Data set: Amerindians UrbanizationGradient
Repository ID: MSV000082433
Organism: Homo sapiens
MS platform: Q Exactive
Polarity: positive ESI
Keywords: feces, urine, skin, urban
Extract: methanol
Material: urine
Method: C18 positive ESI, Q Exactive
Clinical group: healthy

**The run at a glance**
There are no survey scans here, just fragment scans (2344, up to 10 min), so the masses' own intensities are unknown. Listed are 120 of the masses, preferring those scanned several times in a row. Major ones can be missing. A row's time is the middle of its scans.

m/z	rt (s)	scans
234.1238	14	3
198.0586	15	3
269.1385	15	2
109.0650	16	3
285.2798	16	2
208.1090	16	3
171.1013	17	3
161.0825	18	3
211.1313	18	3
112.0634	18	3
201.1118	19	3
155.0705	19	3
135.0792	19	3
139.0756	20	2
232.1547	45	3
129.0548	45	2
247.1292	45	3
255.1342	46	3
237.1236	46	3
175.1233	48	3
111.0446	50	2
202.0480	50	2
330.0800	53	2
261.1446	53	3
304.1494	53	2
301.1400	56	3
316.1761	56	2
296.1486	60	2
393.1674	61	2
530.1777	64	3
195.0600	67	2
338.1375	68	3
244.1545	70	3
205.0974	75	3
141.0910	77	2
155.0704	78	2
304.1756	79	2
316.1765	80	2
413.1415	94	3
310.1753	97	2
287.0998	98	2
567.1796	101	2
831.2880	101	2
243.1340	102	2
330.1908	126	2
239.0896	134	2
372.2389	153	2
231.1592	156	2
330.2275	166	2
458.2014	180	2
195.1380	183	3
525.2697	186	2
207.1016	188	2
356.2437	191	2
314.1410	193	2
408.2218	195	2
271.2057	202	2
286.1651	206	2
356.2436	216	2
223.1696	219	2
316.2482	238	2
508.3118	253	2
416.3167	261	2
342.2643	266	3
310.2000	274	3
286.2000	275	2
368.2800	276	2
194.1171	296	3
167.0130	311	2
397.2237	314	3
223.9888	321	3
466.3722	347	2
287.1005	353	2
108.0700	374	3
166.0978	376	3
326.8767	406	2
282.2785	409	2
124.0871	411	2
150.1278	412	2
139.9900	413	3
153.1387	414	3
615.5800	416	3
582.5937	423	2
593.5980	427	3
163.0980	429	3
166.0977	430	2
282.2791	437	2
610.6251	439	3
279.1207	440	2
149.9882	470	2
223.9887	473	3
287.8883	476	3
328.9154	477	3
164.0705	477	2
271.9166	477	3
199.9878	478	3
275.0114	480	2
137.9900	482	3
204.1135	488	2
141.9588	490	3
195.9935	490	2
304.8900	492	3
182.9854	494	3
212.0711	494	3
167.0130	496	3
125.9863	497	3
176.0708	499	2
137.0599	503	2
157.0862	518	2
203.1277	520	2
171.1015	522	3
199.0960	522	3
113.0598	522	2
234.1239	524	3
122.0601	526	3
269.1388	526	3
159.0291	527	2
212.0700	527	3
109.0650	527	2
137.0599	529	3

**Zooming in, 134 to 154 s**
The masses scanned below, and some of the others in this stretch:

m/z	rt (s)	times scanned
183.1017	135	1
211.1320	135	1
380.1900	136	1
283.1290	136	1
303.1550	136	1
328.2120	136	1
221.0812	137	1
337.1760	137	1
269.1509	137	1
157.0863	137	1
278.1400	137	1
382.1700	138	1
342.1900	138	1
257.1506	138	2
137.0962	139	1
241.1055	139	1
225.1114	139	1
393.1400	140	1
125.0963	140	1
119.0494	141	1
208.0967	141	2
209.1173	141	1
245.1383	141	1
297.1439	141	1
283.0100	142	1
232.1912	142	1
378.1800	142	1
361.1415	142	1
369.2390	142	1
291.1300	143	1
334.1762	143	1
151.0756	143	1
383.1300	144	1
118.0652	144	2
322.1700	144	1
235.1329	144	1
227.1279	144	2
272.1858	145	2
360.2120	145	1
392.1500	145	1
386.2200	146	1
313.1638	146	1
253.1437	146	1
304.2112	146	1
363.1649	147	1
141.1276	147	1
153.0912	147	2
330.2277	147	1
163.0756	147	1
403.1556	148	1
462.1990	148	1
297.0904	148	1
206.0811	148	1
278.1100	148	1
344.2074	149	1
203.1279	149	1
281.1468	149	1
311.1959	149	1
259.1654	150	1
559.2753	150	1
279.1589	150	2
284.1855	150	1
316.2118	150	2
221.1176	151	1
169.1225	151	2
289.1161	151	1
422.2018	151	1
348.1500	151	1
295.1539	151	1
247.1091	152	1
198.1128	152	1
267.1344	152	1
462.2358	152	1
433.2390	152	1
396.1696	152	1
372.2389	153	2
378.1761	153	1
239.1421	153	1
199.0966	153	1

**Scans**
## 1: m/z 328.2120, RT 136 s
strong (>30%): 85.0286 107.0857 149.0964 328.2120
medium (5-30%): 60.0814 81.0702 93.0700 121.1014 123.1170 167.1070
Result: acylcarnitine; CAR 10:2;O; C17H29NO5; [M+H]+.
Annotated peaks: 328.2120 = precursor; 167.1070 = C10H15O2+; 149.0964 = C10H13O+; 123.1170 = C9H15+; 121.1014 = C9H13+; 107.0857 = C8H11+; 93.0700 = C7H9+; 85.0286 = C4H5O2+; 81.0702 = C6H9+; 60.0814 = C3H10N+

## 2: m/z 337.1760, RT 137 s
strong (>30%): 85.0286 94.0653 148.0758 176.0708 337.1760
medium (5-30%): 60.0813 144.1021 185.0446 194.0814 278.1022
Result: Likely formula C17H24N2O5 ([M+H]+, ion C17H25N2O5+).
Chance of each structure for C17H24N2O5 [M+H]+: C[N+](C)(C)CC(CC(=O)[O-])OC(=O)CCC(=O)Nc1ccccc1 (in silico), p=22%; something else, p=78%
Annotated peaks: 337.1760 = precursor; 278.1022 = C14H16NO5+ (loss of C3H9N); 194.0814 = C10H12NO3+; 185.0446 = C8H9O5+; 176.0708 = C10H10NO2+; 148.0758 = C9H10NO+; 144.1021 = C7H14NO2+; 94.0653 = C6H8N+; 85.0286 = C4H5O2+; 60.0813 = C3H10N+

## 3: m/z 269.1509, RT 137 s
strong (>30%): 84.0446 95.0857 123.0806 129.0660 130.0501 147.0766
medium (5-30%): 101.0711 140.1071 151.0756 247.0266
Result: Likely formula C13H20N2O4 ([M+H]+, ion C13H21N2O4+).
Annotated peaks: 151.0756 = C9H11O2+; 147.0766 = C5H11N2O3+; 140.1071 = C8H14NO+; 130.0501 = C5H8NO3+; 129.0660 = C5H9N2O2+; 123.0806 = C8H11O+; 101.0711 = C4H9N2O+; 95.0857 = C7H11+; 84.0446 = C4H6NO+

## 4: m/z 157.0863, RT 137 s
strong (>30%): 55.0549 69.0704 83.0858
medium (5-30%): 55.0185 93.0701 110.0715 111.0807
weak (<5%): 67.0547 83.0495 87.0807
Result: Composition C8H13O3+; not identified further.
Annotated peaks: 111.0807 = C7H11O+ (loss of CH2O2); 93.0701 = C7H9+ (loss of CH2O2 + H2O); 87.0807 = C5H11O+ (loss of C3H2O2); 83.0858 = C6H11+ (loss of C2H2O3); 83.0495 = C5H7O+ (loss of C3H6O2); 69.0704 = C5H9+ (loss of C3H4O3); 55.0549 = C4H7+; 55.0185 = C3H3O+

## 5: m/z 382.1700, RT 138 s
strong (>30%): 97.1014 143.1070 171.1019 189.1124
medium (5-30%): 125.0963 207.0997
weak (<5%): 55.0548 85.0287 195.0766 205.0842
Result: Likely formula C15H24O10 ([M+NH4]+, ion C15H28NO10+).
Annotated peaks: 189.1124 = C9H17O4+; 171.1019 = C9H15O3+; 143.1070 = C8H15O2+; 125.0963 = C8H13O+; 97.1014 = C7H13+

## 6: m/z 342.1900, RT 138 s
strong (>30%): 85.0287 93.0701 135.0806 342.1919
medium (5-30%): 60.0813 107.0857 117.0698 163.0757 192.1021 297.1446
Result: Lipid: CAR 10:3;O2 (C17H27NO6, [M+H]+).
Annotated peaks: 342.1919 = precursor; 192.1021 = C11H14NO2+; 163.0757 = C10H11O2+; 135.0806 = C9H11O+; 117.0698 = C9H9+; 107.0857 = C8H11+; 93.0701 = C7H9+; 85.0287 = C4H5O2+; 60.0813 = C3H10N+

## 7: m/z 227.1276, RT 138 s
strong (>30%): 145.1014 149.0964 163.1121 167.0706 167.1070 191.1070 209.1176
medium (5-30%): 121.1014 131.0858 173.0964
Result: Neutral losses: H2O to 209.1176, 2 H2O to 191.1070, C2H4O2 to 167.1070, CH2O2 + H2O to 163.1121. By mass alone: 163.1121 C11H15O+, 149.0964 C10H13O+, 121.1014 C9H13+. No confident formula. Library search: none.

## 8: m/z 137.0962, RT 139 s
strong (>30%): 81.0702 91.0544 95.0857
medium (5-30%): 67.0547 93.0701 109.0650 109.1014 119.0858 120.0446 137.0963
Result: Composition C9H13O+; not identified further.
Annotated peaks: 137.0963 = precursor; 119.0858 = C9H11+ (loss of H2O); 109.1014 = C8H13+ (loss of CO); 109.0650 = C7H9O+ (loss of C2H4); 95.0857 = C7H11+ (loss of C2H2O); 93.0701 = C7H9+ (loss of C2H4O); 91.0544 = C7H7+ (loss of C2H6O); 81.0702 = C6H9+ (loss of C3H4O); 67.0547 = C5H7+ (loss of C4H6O)

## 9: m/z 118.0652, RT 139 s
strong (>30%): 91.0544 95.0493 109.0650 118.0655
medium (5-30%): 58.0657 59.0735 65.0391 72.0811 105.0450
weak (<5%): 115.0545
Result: Composition C8H8N+; not identified further.

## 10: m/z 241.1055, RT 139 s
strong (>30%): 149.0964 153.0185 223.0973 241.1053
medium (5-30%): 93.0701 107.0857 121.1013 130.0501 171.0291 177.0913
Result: By mass alone: 149.0964 C10H13O+, 121.1013 C9H13+, 107.0857 C8H11+, 93.0701 C7H9+. No confident formula. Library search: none.

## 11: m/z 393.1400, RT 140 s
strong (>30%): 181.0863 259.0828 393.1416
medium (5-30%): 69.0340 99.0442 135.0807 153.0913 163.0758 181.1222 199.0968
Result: Likely formula C17H20N4O7 ([M+H]+, ion C17H21N4O7+). Class: Pteridines and derivatives.
Chance of each structure for C17H20N4O7 [M+H]+: Cc1cc2nc3c(=O)[nH]c(=O)nc-3n(CC(O)C(O)C(O)CO)c2cc1CO, p=6%; Riboflavol, Cc1cc2nc3c(=O)n(O)c(=O)nc-3n(CC(O)C(O)C(O)CO)c2cc1C, p=5%; Cc1cc2c(nc3c(=O)[nH]c(=O)nc-3n2CC(O)C(O)C(O)CO)c(O)c1C (in silico), p=3%; something else, p=86%
Annotated peaks: 393.1416 = precursor; 199.0968 = C10H15O4+; 181.1222 = C11H17O2+; 181.0863 = C10H13O3+; 163.0758 = C10H11O2+; 153.0913 = C9H13O2+; 135.0807 = C9H11O+; 99.0442 = C5H7O2+; 69.0340 = C4H5O+

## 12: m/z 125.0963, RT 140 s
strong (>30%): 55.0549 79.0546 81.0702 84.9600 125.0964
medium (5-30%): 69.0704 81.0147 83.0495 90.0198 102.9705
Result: Composition C8H13O+; not identified further.
Annotated peaks: 125.0964 = precursor; 83.0495 = C5H7O+ (loss of C3H6); 81.0702 = C6H9+ (loss of C2H4O); 79.0546 = C6H7+ (loss of C2H6O); 69.0704 = C5H9+ (loss of C3H4O); 55.0549 = C4H7+ (loss of C4H6O)

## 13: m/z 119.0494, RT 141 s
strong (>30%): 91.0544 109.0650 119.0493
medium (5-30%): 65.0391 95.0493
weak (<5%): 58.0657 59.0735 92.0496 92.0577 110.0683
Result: Composition C8H7O+; not identified further.
Annotated peaks: 119.0493 = precursor; 91.0544 = C7H7+ (loss of CO); 65.0391 = C5H5+ (loss of C3H2O)

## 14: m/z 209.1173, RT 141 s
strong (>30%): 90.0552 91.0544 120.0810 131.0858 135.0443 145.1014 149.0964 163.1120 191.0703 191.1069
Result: Neutral losses: H2O to 191.1069, CH2O2 to 163.1120, C2H4O2 to 149.0964, CH2O2 + H2O to 145.1014. By mass alone: 163.1120 C11H15O+, 149.0964 C10H13O+, 145.1014 C11H13+, 131.0858 C10H11+, 91.0544 C7H7+. Commonly read as 91.0544 (benzyl or tropylium), though other structures fit. No confident formula. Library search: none.

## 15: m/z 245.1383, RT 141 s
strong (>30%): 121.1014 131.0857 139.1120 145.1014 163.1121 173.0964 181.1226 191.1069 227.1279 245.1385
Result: Formula C12H20O5 ([M+H]+), rings plus double bonds: 3. No structure assigned.
Annotated peaks: 245.1385 = precursor; 227.1279 = C12H19O4+ (loss of H2O); 191.1069 = C12H15O2+ (loss of 3 H2O); 181.1226 = C11H17O2+ (loss of CH2O2 + H2O); 173.0964 = C12H13O+; 163.1121 = C11H15O+; 145.1014 = C11H13+; 139.1120 = C9H15O+; 131.0857 = C10H11+; 121.1014 = C9H13+

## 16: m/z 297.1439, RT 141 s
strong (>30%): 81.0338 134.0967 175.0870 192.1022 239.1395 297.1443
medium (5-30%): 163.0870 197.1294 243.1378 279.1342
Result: Best ion formula, uncertain: C14H21N2O5+. Class: Carboxylic acids and derivatives.
Annotated peaks: 297.1443 = precursor; 279.1342 = C14H19N2O4+ (loss of H2O); 239.1395 = C12H19N2O3+ (loss of C2H2O2); 197.1294 = C10H17N2O2+; 192.1022 = C11H14NO2+; 175.0870 = C10H11N2O+; 163.0870 = C9H11N2O+; 134.0967 = C9H12N+; 81.0338 = C5H5O+

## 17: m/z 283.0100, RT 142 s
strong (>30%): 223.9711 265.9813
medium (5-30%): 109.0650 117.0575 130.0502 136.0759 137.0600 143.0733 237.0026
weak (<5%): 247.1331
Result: Best ion formula, uncertain: C11H12BrN2O2+.
Annotated peaks: 265.9813 = C11H9BrNO2+ (loss of NH3); 237.0026 = C10H10BrN2+ (loss of CH2O2); 223.9711 = C9H7BrNO+ (loss of C2H5NO); 143.0733 = C10H9N+•; 137.0600 = C8H9O2+; 136.0759 = C8H10NO+; 117.0575 = C8H7N+•; 109.0650 = C7H9O+

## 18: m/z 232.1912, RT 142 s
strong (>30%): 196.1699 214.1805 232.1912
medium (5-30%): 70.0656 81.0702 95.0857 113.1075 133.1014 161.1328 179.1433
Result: Likely formula C12H25NO3 ([M+H]+, ion C12H26NO3+).
Annotated peaks: 232.1912 = precursor; 214.1805 = C12H24NO2+ (loss of H2O); 196.1699 = C12H22NO+ (loss of 2 H2O); 179.1433 = C12H19O+ (loss of 2 H2O + NH3); 161.1328 = C12H17+; 133.1014 = C10H13+; 95.0857 = C7H11+; 81.0702 = C6H9+; 70.0656 = C4H8N+

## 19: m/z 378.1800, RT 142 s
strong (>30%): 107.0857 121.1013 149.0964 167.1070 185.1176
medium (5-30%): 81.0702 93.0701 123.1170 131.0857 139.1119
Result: By mass alone: 149.0964 C10H13O+, 139.1119 C9H15O+, 131.0857 C10H11+, 123.1170 C9H15+, 121.1013 C9H13+, 107.0857 C8H11+, 93.0701 C7H9+, 81.0702 C6H9+. No confident formula. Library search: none.

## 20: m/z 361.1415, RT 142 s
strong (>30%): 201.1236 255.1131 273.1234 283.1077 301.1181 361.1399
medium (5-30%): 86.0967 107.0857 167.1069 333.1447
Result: Best ion formula, uncertain: C18H21N2O6+. This scan alone may not settle the call.
Annotated peaks: 361.1399 = precursor; 333.1447 = C17H21N2O5+ (loss of CO); 301.1181 = C16H17N2O4+ (loss of C2H4O2); 283.1077 = C16H15N2O3+ (loss of C2H6O3); 273.1234 = C15H17N2O3+ (loss of C3H4O3); 255.1131 = C15H15N2O2+; 167.1069 = C10H15O2+; 107.0857 = C8H11+; 86.0967 = C5H12N+

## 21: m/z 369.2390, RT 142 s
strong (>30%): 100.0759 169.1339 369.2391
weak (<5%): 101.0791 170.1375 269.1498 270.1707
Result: Best ion formula, uncertain: C19H33N2O5+.
Annotated peaks: 369.2391 = precursor; 169.1339 = C9H17N2O+; 100.0759 = C5H10NO+

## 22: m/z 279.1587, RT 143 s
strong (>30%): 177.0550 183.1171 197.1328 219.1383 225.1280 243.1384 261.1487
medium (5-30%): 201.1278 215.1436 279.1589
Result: Neutral losses: H2O to 261.1487, 2 H2O to 243.1384, 3 H2O to 225.1280, C2H4O2 to 219.1383. No confident formula. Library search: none.

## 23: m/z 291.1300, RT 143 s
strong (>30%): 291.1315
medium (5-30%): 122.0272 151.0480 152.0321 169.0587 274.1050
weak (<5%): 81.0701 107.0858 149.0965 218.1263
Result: Likely formula C13H20N2O4 ([M+Na]+, ion C13H20N2NaO4+).
Annotated peaks: 291.1315 = precursor; 274.1050 = C13H17NNaO4+ (loss of NH3); 169.0587 = C5H10N2NaO3+; 152.0321 = C5H7NNaO3+; 151.0480 = C5H8N2NaO2+; 149.0965 = C10H13O+; 107.0858 = C8H11+; 81.0701 = C6H9+

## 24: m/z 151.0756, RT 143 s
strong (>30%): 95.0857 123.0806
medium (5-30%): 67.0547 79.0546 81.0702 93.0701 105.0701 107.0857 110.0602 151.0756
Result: Composition C9H11O2+; not identified further. Possibly formed in the source.
Annotated peaks: 151.0756 = precursor; 123.0806 = C8H11O+ (loss of CO); 107.0857 = C8H11+ (loss of CO2); 105.0701 = C8H9+ (loss of CH2O2); 95.0857 = C7H11+ (loss of C2O2); 93.0701 = C7H9+ (loss of C2H2O2); 81.0702 = C6H9+ (loss of C3H2O2); 79.0546 = C6H7+ (loss of C3H4O2); 67.0547 = C5H7+ (loss of C4H4O2)

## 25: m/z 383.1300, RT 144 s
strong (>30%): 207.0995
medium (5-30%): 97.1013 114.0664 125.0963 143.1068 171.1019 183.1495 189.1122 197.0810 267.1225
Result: Likely formula C16H24O9 ([M+Na]+, ion C16H24NaO9+).
Annotated peaks: 267.1225 = C14H19O5+; 207.0995 = C10H16NaO3+; 197.0810 = C10H13O4+; 189.1122 = C9H17O4+; 171.1019 = C9H15O3+; 143.1068 = C8H15O2+; 125.0963 = C8H13O+; 97.1013 = C7H13+

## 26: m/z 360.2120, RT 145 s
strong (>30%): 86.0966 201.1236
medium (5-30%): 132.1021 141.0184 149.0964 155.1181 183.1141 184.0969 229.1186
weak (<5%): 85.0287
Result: [M+H]+ of C16H29N3O6; a weak lead is Asp-Ile-Ile, CCC(C)C(NC(=O)C(NC(=O)C(N)CC(=O)O)C(C)CC)C(=O)O or something close to it.
Annotated peaks: 229.1186 = C10H17N2O4+; 201.1236 = C9H17N2O3+; 184.0969 = C9H14NO3+; 155.1181 = C8H15N2O+; 149.0964 = C10H13O+; 141.0184 = C6H5O4+; 132.1021 = C6H14NO2+; 86.0966 = C5H12N+

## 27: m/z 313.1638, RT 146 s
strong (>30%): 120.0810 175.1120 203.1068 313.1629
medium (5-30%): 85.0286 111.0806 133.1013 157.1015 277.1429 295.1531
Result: Neutral losses: H2O to 295.1531, 2 H2O to 277.1429, C6H12O6 to 133.1013. By mass alone: 157.1015 C12H13+, 133.1013 C10H13+, 120.0810 C8H10N+, 85.0286 C4H5O2+. Commonly read as 120.0810 (phenylalanine immonium), though other structures fit. No confident formula. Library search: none.

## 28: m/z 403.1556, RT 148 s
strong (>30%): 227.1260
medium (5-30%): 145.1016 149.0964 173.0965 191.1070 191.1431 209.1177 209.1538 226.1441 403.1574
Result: Best ion formula, uncertain: C16H28NaO10+.
Annotated peaks: 403.1574 = precursor; 227.1260 = C10H20NaO4+; 209.1538 = C13H21O2+; 209.1177 = C12H17O3+; 191.1431 = C13H19O+; 191.1070 = C12H15O2+; 173.0965 = C12H13O+; 149.0964 = C10H13O+; 145.1016 = C11H13+

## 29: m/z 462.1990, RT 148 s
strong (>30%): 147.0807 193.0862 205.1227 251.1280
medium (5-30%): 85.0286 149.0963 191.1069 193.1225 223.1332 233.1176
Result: Likely formula C20H28O11 ([M+NH4]+, ion C20H32NO11+).
Annotated peaks: 251.1280 = C14H19O4+; 233.1176 = C14H17O3+; 223.1332 = C13H19O3+; 205.1227 = C13H17O2+; 193.1225 = C12H17O2+; 193.0862 = C11H13O3+; 191.1069 = C12H15O2+; 149.0963 = C10H13O+; 147.0807 = C10H11O+; 85.0286 = C4H5O2+

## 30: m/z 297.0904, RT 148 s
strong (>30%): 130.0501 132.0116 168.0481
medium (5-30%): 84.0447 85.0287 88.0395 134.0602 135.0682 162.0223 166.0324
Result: Neutral losses: C5H7NO3 to 168.0481. Tentative formulas, best first: C13H17N2O4S+, score 0.67. If right, neutral C13H16N2O4S, [M+H]+. Under C13H17N2O4S+: assigned ions: 168.0481 C8H10NOS+, 166.0324 C8H8NOS+, 162.0223 C5H8NO3S+, 134.0602 C8H8NO+, 132.0116 C4H6NO2S+, 130.0501 C5H8NO3+, 88.0395 C3H6NO2+, 85.0287 C4H5O2+, 84.0447 C4H6NO+. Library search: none.

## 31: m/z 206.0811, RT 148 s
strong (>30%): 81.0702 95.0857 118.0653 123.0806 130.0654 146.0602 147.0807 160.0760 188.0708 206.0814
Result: Likely Indolelactic acid, O=C(O)C(O)Cc1c[nH]c2ccccc12 (C11H11NO3, [M+H]+).
Chance of each structure for C11H11NO3 [M+H]+: Indolelactic acid, O=C(O)C(O)Cc1c[nH]c2ccccc12, p=79%; something else, p=21%
Annotated peaks: 206.0814 = precursor; 188.0708 = C11H10NO2+ (loss of H2O); 160.0760 = C10H10NO+ (loss of CH2O2); 147.0807 = C10H11O+ (loss of CHNO2); 146.0602 = C9H8NO+ (loss of C2H4O2); 130.0654 = C9H8N+ indolylmethyl (quinolinium); 123.0806 = C8H11O+ (loss of C3HNO2); 118.0653 = C8H8N+ (*c1c[nH]c2ccccc12); 81.0702 = C6H9+

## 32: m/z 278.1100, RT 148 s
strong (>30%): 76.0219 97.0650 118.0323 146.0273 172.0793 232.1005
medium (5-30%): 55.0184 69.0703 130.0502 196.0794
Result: By mass alone: 130.0502 C5H8NO3+, 97.0650 C6H9O+, 69.0703 C5H9+, 55.0184 C3H3O+. No confident formula. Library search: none.

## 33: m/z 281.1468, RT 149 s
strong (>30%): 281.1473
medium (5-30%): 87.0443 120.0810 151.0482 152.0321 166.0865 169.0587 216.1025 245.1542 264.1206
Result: [M+Na]+ of C12H22N2O4; probably Gln-C7:0, CCCCCCC(=O)NC(CCC(N)=O)C(=O)O or a near isomer.
Annotated peaks: 281.1473 = precursor; 264.1206 = C12H19NNaO4+ (loss of NH3); 169.0587 = C5H10N2NaO3+; 166.0865 = C9H12NO2+; 152.0321 = C5H7NNaO3+; 151.0482 = C5H8N2NaO2+; 120.0810 = C8H10N+; 87.0443 = C4H7O2+

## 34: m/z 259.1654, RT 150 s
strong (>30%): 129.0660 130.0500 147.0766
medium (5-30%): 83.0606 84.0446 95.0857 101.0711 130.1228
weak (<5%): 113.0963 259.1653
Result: Comes out with scan 33, and together they fit one molecule, C12H22N2O4, as [M+Na]+ there and [M+H]+ here. Without that clue: [M+H]+ of C12H22N2O4; a weak lead is 4-methylhexanoylglutamine, CCC(C)CCC(=O)NC(CCC(N)=O)C(=O)O or something close to it.
Annotated peaks: 259.1653 = precursor; 147.0766 = C5H11N2O3+; 130.1228 = C7H16NO+; 130.0500 = C5H8NO3+; 129.0660 = C5H9N2O2+; 101.0711 = C4H9N2O+; 95.0857 = C7H11+; 84.0446 = C4H6NO+; 83.0606 = C4H7N2+

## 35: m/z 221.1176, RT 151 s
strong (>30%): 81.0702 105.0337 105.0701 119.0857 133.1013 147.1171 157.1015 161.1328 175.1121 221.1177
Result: Tentatively the lipid FA 13:4;O2 (C13H18O4, [M+H-H2O]+). This scan alone may not settle the call.
Annotated peaks: 221.1177 = precursor; 175.1121 = C12H15O+ (loss of CH2O2); 157.1015 = C12H13+ (loss of CH2O2 + H2O); 147.1171 = C11H15+ (loss of C2H2O3); 133.1013 = C10H13+ (loss of C3H4O3); 119.0857 = C9H11+; 105.0701 = C8H9+; 105.0337 = C7H5O+; 81.0702 = C6H9+

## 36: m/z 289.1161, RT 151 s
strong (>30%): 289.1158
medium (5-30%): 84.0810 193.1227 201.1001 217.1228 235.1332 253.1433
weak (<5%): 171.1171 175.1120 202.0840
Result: Best ion formula, uncertain: C13H18N2NaO4+. This ion alone may not settle the call.
Annotated peaks: 289.1158 = precursor; 202.0840 = C10H13NNaO2+ (loss of C3H5NO2); 201.1001 = C10H14N2NaO+ (loss of C3H4O3); 193.1227 = C12H17O2+ (loss of CHN2NaO2); 175.1120 = C12H15O+; 84.0810 = C5H10N+

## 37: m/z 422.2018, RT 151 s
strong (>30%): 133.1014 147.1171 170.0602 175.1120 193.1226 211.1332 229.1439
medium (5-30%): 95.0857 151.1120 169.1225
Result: Best ion formula, uncertain: C18H32NO10+.
Annotated peaks: 229.1439 = C12H21O4+; 211.1332 = C12H19O3+; 193.1226 = C12H17O2+; 175.1120 = C12H15O+; 170.0602 = C11H8NO+; 169.1225 = C10H17O2+; 151.1120 = C10H15O+; 147.1171 = C11H15+; 133.1014 = C10H13+; 95.0857 = C7H11+

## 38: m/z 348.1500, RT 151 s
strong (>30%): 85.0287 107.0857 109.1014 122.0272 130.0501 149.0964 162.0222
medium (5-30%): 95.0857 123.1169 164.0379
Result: Likely formula C15H25NO6S ([M+H]+, ion C15H26NO6S+). This scan alone may not settle the call.
Annotated peaks: 164.0379 = C5H10NO3S+; 162.0222 = C5H8NO3S+; 149.0964 = C10H13O+; 130.0501 = C5H8NO3+; 123.1169 = C9H15+; 122.0272 = C3H8NO2S+; 109.1014 = C8H13+; 107.0857 = C8H11+; 95.0857 = C7H11+; 85.0287 = C4H5O2+

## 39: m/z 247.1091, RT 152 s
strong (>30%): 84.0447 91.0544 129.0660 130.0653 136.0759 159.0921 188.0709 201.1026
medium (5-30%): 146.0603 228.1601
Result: [M+H]+ of C13H14N2O3; a weak lead is N-Acetyltryptophan, CC(=O)NC(Cc1c[nH]c2ccccc12)C(=O)O or something close to it.
Annotated peaks: 201.1026 = C12H13N2O+ (loss of CH2O2); 188.0709 = C11H10NO2+ (loss of C2H5NO); 159.0921 = C10H11N2+ (loss of C3H4O3); 146.0603 = C9H8NO+; 136.0759 = C8H10NO+; 130.0653 = C9H8N+; 129.0660 = C5H9N2O2+; 91.0544 = C7H7+; 84.0447 = C4H6NO+

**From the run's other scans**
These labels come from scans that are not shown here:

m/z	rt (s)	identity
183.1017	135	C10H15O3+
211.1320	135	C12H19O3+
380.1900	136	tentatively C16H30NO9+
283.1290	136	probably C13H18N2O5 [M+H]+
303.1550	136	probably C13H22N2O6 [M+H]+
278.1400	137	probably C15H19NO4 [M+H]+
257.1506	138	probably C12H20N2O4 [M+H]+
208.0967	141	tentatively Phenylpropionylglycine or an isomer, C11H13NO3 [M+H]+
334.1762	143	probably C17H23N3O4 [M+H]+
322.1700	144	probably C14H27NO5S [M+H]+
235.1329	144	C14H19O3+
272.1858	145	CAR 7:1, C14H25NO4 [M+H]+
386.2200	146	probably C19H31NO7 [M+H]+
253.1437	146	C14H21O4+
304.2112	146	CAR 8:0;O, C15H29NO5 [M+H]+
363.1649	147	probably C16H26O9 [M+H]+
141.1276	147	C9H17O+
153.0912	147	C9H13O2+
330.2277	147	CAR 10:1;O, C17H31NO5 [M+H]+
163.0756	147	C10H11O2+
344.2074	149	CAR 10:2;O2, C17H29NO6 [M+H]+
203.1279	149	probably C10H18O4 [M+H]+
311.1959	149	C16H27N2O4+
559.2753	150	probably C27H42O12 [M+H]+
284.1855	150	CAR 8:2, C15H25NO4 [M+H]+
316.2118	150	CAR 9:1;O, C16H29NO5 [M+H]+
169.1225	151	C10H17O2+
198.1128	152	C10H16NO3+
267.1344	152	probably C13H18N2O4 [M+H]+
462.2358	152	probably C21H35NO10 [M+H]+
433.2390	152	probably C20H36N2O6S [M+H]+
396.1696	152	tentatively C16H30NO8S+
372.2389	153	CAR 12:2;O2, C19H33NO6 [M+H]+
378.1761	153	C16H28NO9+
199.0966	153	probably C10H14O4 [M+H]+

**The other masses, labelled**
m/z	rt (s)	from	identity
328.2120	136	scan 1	CAR 10:2;O, C17H29NO5 [M+H]+
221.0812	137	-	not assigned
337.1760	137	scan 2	probably C17H24N2O5 [M+H]+
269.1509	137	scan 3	probably C13H20N2O4 [M+H]+
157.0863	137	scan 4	C8H13O3+
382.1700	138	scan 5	probably C15H24O10 [M+NH4]+
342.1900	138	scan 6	CAR 10:3;O2, C17H27NO6 [M+H]+
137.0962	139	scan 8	C9H13O+
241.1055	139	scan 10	not assigned
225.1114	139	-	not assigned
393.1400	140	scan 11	probably C17H20N4O7 [M+H]+
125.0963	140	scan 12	C8H13O+
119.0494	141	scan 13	C8H7O+
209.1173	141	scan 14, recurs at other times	not assigned (perhaps background, or a peak's tail)
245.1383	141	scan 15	probably C12H20O5 [M+H]+
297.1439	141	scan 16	tentatively C14H21N2O5+
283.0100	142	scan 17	tentatively C11H12BrN2O2+
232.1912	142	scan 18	probably C12H25NO3 [M+H]+
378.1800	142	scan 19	not assigned
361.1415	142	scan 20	tentatively C18H21N2O6+
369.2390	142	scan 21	tentatively C19H33N2O5+
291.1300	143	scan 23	probably C13H20N2O4 [M+Na]+
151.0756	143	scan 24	C9H11O2+
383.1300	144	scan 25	probably C16H24O9 [M+Na]+
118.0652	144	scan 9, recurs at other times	probably C8H8N+ (perhaps background, or a peak's tail)
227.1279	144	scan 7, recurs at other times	not assigned (perhaps background, or a peak's tail)
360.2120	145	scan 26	tentatively Asp-Ile-Ile or an isomer, C16H29N3O6 [M+H]+
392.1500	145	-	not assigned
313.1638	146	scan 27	not assigned
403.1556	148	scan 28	tentatively C16H28NaO10+
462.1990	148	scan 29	probably C20H28O11 [M+NH4]+
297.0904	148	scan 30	not assigned
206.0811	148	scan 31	likely Indolelactic acid, C11H11NO3 [M+H]+
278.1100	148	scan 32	not assigned
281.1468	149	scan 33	likely Gln-C7:0 or an isomer, C12H22N2O4 [M+Na]+
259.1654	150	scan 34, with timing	tentatively 4-methylhexanoylglutamine or an isomer, C12H22N2O4 [M+H]+, though it may just be [M+H]+ of the molecule that gives 281.1468 (likely Gln-C7:0 or an isomer)
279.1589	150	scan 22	not assigned
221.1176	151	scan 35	tentatively FA 13:4;O2, C13H18O4 [M+H-H2O]+
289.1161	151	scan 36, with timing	probably [M+Na]+ of the molecule that gives 267.1344 (C13H18N2O4)
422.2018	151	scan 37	tentatively C18H32NO10+
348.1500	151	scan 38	probably C15H25NO6S [M+H]+
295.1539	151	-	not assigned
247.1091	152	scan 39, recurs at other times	tentatively N-Acetyltryptophan or an isomer, C13H14N2O3 [M+H]+ (perhaps background, or a peak's tail)
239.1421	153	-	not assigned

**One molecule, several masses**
- At 152 s, 2 masses probably come from one molecule, C13H18N2O4: 267.1344 [M+H]+ and 289.1161 [M+Na]+.